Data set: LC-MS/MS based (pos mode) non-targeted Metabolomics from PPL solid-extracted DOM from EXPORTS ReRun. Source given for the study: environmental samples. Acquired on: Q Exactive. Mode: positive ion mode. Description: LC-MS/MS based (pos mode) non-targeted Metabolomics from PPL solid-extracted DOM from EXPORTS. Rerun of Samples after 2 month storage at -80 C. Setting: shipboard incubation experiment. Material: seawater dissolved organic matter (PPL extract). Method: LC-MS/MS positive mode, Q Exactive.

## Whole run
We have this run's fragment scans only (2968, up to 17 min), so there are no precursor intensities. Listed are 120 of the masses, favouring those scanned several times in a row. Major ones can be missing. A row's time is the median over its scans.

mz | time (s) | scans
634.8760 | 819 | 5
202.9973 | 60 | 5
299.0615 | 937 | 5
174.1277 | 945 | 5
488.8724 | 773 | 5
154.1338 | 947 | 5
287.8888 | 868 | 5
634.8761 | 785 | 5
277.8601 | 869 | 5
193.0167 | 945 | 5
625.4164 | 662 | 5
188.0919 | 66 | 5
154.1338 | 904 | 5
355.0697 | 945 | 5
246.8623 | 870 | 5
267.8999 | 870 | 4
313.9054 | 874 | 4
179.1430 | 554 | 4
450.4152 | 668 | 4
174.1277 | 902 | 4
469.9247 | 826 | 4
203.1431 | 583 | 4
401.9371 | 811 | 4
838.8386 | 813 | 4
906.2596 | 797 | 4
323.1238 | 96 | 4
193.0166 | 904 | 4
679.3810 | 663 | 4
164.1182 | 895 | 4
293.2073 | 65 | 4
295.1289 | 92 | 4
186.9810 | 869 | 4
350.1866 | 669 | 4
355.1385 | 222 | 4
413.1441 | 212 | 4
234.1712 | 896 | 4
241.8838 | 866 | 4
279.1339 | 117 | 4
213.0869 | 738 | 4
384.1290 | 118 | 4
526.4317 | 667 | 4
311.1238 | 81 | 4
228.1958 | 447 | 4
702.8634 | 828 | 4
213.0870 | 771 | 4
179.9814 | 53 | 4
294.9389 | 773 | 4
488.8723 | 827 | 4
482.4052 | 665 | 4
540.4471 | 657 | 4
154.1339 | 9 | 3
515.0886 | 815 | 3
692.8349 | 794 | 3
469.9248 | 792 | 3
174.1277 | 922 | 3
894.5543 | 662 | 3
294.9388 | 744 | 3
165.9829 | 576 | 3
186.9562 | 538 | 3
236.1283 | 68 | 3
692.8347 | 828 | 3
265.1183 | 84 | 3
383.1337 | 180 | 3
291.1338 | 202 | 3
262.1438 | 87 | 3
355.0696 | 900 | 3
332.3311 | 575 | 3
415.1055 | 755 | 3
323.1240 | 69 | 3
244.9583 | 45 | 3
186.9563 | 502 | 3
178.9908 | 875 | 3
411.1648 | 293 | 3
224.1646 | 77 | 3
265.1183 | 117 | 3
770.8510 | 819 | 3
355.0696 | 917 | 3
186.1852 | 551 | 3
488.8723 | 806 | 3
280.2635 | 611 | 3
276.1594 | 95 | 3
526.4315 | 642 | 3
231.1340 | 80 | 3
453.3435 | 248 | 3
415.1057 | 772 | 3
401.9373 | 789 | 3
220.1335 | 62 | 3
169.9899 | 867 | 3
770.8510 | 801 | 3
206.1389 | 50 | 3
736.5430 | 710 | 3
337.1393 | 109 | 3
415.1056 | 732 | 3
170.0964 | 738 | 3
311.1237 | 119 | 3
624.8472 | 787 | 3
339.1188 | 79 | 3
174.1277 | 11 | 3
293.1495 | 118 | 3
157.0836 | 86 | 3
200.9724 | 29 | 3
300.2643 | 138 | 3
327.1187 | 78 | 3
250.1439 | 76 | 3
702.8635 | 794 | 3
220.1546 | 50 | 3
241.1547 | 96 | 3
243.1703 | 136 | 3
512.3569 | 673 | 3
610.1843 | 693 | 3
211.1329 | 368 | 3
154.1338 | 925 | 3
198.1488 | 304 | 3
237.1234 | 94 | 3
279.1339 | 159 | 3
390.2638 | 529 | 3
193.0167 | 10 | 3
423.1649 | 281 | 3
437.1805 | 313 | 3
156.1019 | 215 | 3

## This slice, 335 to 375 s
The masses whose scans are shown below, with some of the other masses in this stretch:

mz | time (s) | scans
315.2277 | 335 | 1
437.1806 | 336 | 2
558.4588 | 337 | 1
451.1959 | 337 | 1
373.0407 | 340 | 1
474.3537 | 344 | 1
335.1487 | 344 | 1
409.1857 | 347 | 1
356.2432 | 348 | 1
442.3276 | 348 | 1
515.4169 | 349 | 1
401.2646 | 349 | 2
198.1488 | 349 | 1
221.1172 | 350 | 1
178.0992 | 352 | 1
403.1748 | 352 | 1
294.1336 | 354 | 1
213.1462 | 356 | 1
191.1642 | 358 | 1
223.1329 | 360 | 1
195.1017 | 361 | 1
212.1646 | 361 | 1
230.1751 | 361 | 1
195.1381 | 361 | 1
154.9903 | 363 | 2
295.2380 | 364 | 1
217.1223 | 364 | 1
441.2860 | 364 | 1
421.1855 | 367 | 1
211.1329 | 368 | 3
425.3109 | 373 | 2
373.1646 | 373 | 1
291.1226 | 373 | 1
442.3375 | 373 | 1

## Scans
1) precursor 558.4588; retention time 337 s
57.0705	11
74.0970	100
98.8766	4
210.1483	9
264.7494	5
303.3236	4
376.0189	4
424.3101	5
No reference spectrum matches. No confident formula. Low-mass fragments fit 74.0970 C4H12N+, 57.0705 C4H9+.

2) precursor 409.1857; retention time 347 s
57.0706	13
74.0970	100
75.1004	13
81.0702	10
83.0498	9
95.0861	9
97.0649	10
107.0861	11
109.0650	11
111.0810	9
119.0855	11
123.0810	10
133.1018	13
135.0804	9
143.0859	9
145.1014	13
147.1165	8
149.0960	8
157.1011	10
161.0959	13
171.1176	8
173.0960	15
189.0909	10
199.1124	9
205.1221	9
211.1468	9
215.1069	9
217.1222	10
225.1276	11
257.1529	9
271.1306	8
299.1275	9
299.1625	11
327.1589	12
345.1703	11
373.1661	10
Ion C21H29O8+, likely [M+H]+ of C21H28O8; structure open.
Annotated peaks:
- m/z 373.1661 C21H25O6+ loss of 2 H2O
- m/z 345.1703 C20H25O5+ loss of CH2O2 + H2O
- m/z 225.1276 C16H17O+ loss of C5H12O7
- m/z 217.1222 C14H17O2+ loss of C7H12O6
- m/z 215.1069 C14H15O2+ loss of C7H14O6
- m/z 205.1221 C13H17O2+
- m/z 199.1124 C14H15O+
- m/z 189.0909 C12H13O2+
- m/z 173.0960 C12H13O+
- m/z 171.1176 C13H15+
- m/z 161.0959 C11H13O+
- m/z 157.1011 C12H13+
- m/z 149.0960 C10H13O+
- m/z 147.1165 C11H15+
- m/z 145.1014 C11H13+
- m/z 143.0859 C11H11+
- m/z 135.0804 C9H11O+
- m/z 133.1018 C10H13+
- m/z 123.0810 C8H11O+
- m/z 119.0855 C9H11+
- m/z 111.0810 C7H11O+
- m/z 109.0650 C7H9O+
- m/z 107.0861 C8H11+
- m/z 97.0649 C6H9O+
- m/z 95.0861 C7H11+
- m/z 83.0498 C5H7O+
- m/z 81.0702 C6H9+
- m/z 57.0706 C4H9+

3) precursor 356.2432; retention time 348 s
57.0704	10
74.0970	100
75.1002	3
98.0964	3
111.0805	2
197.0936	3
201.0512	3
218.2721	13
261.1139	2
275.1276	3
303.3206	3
Ion formula probably C19H34NO5+.
Annotated peaks:
- m/z 74.0970 C4H12N+
- m/z 57.0704 C4H9+

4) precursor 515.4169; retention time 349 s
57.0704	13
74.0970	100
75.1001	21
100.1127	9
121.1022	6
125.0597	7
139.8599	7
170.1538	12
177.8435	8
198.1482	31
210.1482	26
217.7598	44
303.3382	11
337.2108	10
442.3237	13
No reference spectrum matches. No confident formula. Low-mass fragments fit 125.0597 C7H9O2+, 100.1127 C6H14N+, 74.0970 C4H12N+, 57.0704 C4H9+.

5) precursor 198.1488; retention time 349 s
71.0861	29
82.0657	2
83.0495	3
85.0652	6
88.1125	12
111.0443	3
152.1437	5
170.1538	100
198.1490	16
[M+H-H2O]+ of C11H21NO3; a weak lead is 6-oxo-6-(pentylamino)hexanoic acid, CCCCCNC(=O)CCCCC(=O)O or something close to it.
Annotated peaks:
- m/z 198.1490 C11H20NO2+ precursor
- m/z 170.1538 C10H20NO+ loss of CO
- m/z 152.1437 C10H18N+ loss of CH2O2
- m/z 88.1125 C5H14N+ loss of C6H6O2
- m/z 85.0652 C5H9O+ loss of C6H11NO
- m/z 71.0861 C5H11+ loss of C6H9NO2
Candidates for C11H21NO3 [M+H-H2O]+, with the chance of each:
- 6-oxo-6-(pentylamino)hexanoic acid, CCCCCNC(=O)CCCCC(=O)O, p=0.35
- 6-(2-methylbutylamino)-6-oxohexanoic acid, CCC(C)CNC(=O)CCCCC(=O)O, p=0.16
- 6-(3-methylbutylamino)-6-oxohexanoic acid, CC(C)CCNC(=O)CCCCC(=O)O, p=0.05
- something else, p=0.44

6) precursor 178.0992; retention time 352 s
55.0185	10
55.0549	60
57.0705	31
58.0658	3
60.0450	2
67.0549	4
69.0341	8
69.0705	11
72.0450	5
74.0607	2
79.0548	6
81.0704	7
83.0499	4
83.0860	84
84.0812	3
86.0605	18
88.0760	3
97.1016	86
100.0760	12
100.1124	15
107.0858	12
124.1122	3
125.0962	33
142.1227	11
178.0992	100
Ion C8H17ClNO+, likely [M+H]+ of C8H16ClNO; structure open.
Annotated peaks:
- m/z 178.0992 C8H17ClNO+ precursor
- m/z 142.1227 C8H16NO+ loss of HCl
- m/z 100.1124 C6H14N+ loss of C2H3ClO
- m/z 100.0760 C5H10NO+ loss of C3H7Cl
- m/z 97.1016 C7H13+ loss of CH4ClNO
- m/z 86.0605 C4H8NO+ loss of C4H9Cl
- m/z 83.0860 C6H11+ loss of C2H6ClNO
- m/z 83.0499 C5H7O+
- m/z 81.0704 C6H9+
- m/z 79.0548 C6H7+
- m/z 72.0450 C3H6NO+ loss of C5H11Cl
- m/z 69.0705 C5H9+ loss of C3H8ClNO
- m/z 69.0341 C4H5O+
- m/z 67.0549 C5H7+
- m/z 57.0705 C4H9+ loss of C4H8ClNO
- m/z 55.0549 C4H7+ loss of C4H10ClNO
- m/z 55.0185 C3H3O+
Candidates for C8H16ClNO [M+H]+, with the chance of each:
- 8-chlorooctanamide, NC(=O)CCCCCCCCl, p=0.34
- 3-chlorooctanamide, CCCCCC(Cl)CC(N)=O, p=0.06
- something else, p=0.60

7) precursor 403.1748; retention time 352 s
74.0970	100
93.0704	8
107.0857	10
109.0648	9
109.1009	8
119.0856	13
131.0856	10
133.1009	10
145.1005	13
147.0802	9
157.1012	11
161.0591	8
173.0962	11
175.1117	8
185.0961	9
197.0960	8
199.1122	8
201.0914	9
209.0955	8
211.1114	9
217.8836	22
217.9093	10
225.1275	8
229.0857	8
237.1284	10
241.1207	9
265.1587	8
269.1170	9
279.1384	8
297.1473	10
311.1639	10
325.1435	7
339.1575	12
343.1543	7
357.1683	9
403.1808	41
Ion formula probably C22H27O7+. Much of the strong signal is not assigned to this ion.

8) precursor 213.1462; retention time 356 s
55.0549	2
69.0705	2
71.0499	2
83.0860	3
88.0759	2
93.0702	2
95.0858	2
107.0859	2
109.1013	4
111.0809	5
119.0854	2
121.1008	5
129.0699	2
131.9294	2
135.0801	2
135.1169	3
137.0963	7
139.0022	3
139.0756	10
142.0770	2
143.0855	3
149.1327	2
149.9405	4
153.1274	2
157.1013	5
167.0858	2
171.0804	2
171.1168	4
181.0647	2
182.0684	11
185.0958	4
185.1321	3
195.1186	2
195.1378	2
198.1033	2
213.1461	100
Ion formula C10H22NaO3+; adduct and structure open. Another ion of the same compound would help confirm this.

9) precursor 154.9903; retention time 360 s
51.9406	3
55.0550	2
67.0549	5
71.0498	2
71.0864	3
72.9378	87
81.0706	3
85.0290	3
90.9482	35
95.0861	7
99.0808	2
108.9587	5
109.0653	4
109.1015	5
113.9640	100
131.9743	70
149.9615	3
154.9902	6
Reads as inorganic or metal-containing ion.

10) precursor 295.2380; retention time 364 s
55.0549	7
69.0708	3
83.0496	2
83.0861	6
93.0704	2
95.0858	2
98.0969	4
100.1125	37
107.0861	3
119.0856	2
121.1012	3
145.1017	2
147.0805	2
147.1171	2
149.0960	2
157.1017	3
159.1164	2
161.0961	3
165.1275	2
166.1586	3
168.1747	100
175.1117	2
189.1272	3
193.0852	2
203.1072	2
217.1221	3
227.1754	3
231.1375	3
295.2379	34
Ion C17H31N2O2+, likely [M+H]+ of C17H30N2O2; structure open.
Annotated peaks:
- m/z 295.2379 C17H31N2O2+ precursor
- m/z 168.1747 C11H22N+ loss of C6H9NO2
- m/z 100.1125 C6H14N+ loss of C11H17NO2
- m/z 98.0969 C6H12N+ loss of C11H19NO2
- m/z 83.0861 C6H11+
- m/z 55.0549 C4H7+

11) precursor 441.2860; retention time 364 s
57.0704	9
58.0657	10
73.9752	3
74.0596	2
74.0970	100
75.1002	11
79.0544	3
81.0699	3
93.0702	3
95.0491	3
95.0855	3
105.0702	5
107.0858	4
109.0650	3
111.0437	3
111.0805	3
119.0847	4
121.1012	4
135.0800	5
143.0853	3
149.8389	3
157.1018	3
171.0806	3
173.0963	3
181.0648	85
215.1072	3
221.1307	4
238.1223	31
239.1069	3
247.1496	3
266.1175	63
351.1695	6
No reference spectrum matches. Candidate ion formulas, none certain: C25H37N4O3+, score 0.41. Low-mass fragments fit 105.0702 C8H9+, 74.0970 C4H12N+, 58.0657 C3H8N+, 57.0704 C4H9+.

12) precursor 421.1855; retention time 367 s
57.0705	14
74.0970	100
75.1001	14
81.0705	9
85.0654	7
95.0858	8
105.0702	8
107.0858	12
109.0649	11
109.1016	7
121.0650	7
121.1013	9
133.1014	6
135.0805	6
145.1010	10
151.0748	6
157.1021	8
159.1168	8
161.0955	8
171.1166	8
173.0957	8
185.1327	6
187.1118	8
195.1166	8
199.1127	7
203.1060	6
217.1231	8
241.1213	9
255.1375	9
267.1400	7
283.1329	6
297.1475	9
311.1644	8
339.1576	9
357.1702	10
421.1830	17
Ion C22H29O8+, likely [M+H]+ of C22H28O8; structure open. Much of the strong signal is not assigned to this ion.

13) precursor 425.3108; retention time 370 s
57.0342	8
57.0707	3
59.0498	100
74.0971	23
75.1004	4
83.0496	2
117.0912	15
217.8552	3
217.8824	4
[M+H]+ of C21H44O8; a weak lead is CC(O)COCC(C)OCC(C)OCC(C)OCC(C)OCC(C)OCC(C)O or something close to it. Likely class: Organooxygen compounds.
Annotated peaks:
- m/z 117.0912 C6H13O2+
- m/z 59.0498 C3H7O+
- m/z 57.0342 C3H5O+

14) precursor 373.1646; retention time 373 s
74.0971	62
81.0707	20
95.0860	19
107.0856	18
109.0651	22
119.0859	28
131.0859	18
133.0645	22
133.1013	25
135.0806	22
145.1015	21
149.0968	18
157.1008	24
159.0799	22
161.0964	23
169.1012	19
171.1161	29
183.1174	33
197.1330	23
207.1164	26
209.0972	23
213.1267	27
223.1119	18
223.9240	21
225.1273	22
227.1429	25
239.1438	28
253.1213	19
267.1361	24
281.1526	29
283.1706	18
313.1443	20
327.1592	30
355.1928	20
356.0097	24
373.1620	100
Ion formula C21H25O6+; adduct and structure open.
Annotated peaks:
- m/z 373.1620 C21H25O6+ precursor
- m/z 327.1592 C20H23O4+ loss of CH2O2
- m/z 313.1443 C19H21O4+ loss of C2H4O2
- m/z 283.1706 C19H23O2+ loss of C2H2O4
- m/z 239.1438 C17H19O+ loss of C4H6O5
- m/z 227.1429 C16H19O+ loss of C5H6O5
- m/z 225.1273 C16H17O+ loss of C5H8O5
- m/z 223.1119 C16H15O+ loss of C5H10O5
- m/z 209.0972 C15H13O+ loss of C6H12O5
- m/z 207.1164 C16H15+ loss of C5H10O6
- m/z 197.1330 C15H17+ loss of C6H8O6
- m/z 183.1174 C14H15+ loss of C7H10O6
- m/z 169.1012 C13H13+
- m/z 161.0964 C11H13O+
- m/z 159.0799 C11H11O+
- m/z 157.1008 C12H13+
- m/z 149.0968 C10H13O+
- m/z 145.1015 C11H13+
- m/z 135.0806 C9H11O+
- m/z 133.1013 C10H13+
- m/z 133.0645 C9H9O+
- m/z 131.0859 C10H11+
- m/z 119.0859 C9H11+
- m/z 109.0651 C7H9O+
- m/z 107.0856 C8H11+
- m/z 95.0860 C7H11+
- m/z 81.0707 C6H9+

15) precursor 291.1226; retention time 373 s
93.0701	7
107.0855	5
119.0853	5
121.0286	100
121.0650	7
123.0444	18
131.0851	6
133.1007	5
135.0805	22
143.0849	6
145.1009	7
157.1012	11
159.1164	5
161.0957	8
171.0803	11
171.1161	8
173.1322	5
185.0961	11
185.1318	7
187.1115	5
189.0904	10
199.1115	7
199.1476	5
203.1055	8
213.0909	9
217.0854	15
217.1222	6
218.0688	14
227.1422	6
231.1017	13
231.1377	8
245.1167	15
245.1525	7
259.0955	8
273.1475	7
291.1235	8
Ion C16H19O5+, likely [M+H]+ of C16H18O5; structure open.
Annotated peaks:
- m/z 291.1235 C16H19O5+ precursor
- m/z 231.1017 C14H15O3+ loss of C2H4O2
- m/z 217.1222 C14H17O2+ loss of C2H2O3
- m/z 213.0909 C14H13O2+ loss of C2H6O3
- m/z 199.1115 C14H15O+ loss of C2H4O4
- m/z 187.1115 C13H15O+ loss of C3H4O4
- m/z 185.0961 C13H13O+ loss of C3H6O4
- m/z 173.1322 C13H17+ loss of C3H2O5
- m/z 171.0803 C12H11O+ loss of C4H8O4
- m/z 161.0957 C11H13O+ loss of C5H6O4
- m/z 159.1164 C12H15+ loss of C4H4O5
- m/z 157.1012 C12H13+ loss of C4H6O5
- m/z 145.1009 C11H13+ loss of C5H6O5
- m/z 135.0805 C9H11O+ loss of C7H8O4
- m/z 133.1007 C10H13+ loss of C6H6O5
- m/z 131.0851 C10H11+ loss of C6H8O5
- m/z 123.0444 C7H7O2+ loss of C9H12O3
- m/z 121.0650 C8H9O+ loss of C8H10O4
- m/z 121.0286 C7H5O2+ loss of C9H14O3
- m/z 119.0853 C9H11+ loss of C7H8O5
- m/z 107.0855 C8H11+ loss of C8H8O5
- m/z 93.0701 C7H9+ loss of C9H10O5

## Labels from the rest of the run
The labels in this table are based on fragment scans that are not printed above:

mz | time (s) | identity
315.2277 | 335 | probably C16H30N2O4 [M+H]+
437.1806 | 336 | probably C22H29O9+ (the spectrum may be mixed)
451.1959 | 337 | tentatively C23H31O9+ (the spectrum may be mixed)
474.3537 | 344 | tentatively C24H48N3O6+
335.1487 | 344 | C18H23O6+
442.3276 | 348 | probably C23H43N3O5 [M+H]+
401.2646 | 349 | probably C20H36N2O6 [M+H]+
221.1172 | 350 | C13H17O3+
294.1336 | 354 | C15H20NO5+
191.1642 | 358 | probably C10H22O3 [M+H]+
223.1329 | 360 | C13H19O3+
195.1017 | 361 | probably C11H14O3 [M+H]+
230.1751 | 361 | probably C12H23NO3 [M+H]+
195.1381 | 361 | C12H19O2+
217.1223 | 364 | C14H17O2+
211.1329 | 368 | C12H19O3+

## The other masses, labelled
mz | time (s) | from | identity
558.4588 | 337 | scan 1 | not assigned
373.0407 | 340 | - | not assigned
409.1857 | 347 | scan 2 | probably C21H28O8 [M+H]+
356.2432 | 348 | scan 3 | tentatively C19H34NO5+
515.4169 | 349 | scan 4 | not assigned
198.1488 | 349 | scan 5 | tentatively 6-oxo-6-(pentylamino)hexanoic acid or an isomer, C11H21NO3 [M+H-H2O]+
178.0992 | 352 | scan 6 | probably C8H16ClNO [M+H]+
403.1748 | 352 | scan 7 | tentatively C22H27O7+ (the spectrum may be mixed)
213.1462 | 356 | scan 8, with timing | probably [M+Na]+ of the molecule that gives 191.1642 (C10H22O3)
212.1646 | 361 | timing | probably [M+H-H2O]+ of the molecule that gives 230.1751 (C12H23NO3)
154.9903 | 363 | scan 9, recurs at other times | probably an inorganic or metal-containing ion (perhaps background, or a peak's tail)
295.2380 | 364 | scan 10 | probably C17H30N2O2 [M+H]+
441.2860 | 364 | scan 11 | not assigned
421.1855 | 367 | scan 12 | probably C22H28O8 [M+H]+ (the spectrum may be mixed)
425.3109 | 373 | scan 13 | tentatively CC(O)COCC(C)OCC(C)OCC(C)OCC(C)OCC(C)OCC(C)O or an isomer, C21H44O8 [M+H]+, usually a lab contaminant
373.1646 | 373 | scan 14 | C21H25O6+
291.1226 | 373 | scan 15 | probably C16H18O5 [M+H]+
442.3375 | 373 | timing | probably [M+NH4]+ of the molecule that gives 425.3109 (tentatively CC(O)COCC(C)OCC(C)OCC(C)OCC(C)OCC(C)OCC(C)O or an isomer), usually a lab contaminant

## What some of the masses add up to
- At 358 s, 2 masses probably come from one molecule, C10H22O3: 191.1642 [M+H]+ and 213.1462 [M+Na]+.
- At 361 s, 2 masses probably come from one molecule, C12H23NO3: 230.1751 [M+H]+ and 212.1646 [M+H-H2O]+.
- At 373 s, 2 masses probably come from one molecule, tentatively CC(O)COCC(C)OCC(C)OCC(C)OCC(C)OCC(C)OCC(C)O or an isomer (C21H44O8), usually a lab contaminant: 425.3109 [M+H]+ and 442.3375 [M+NH4]+.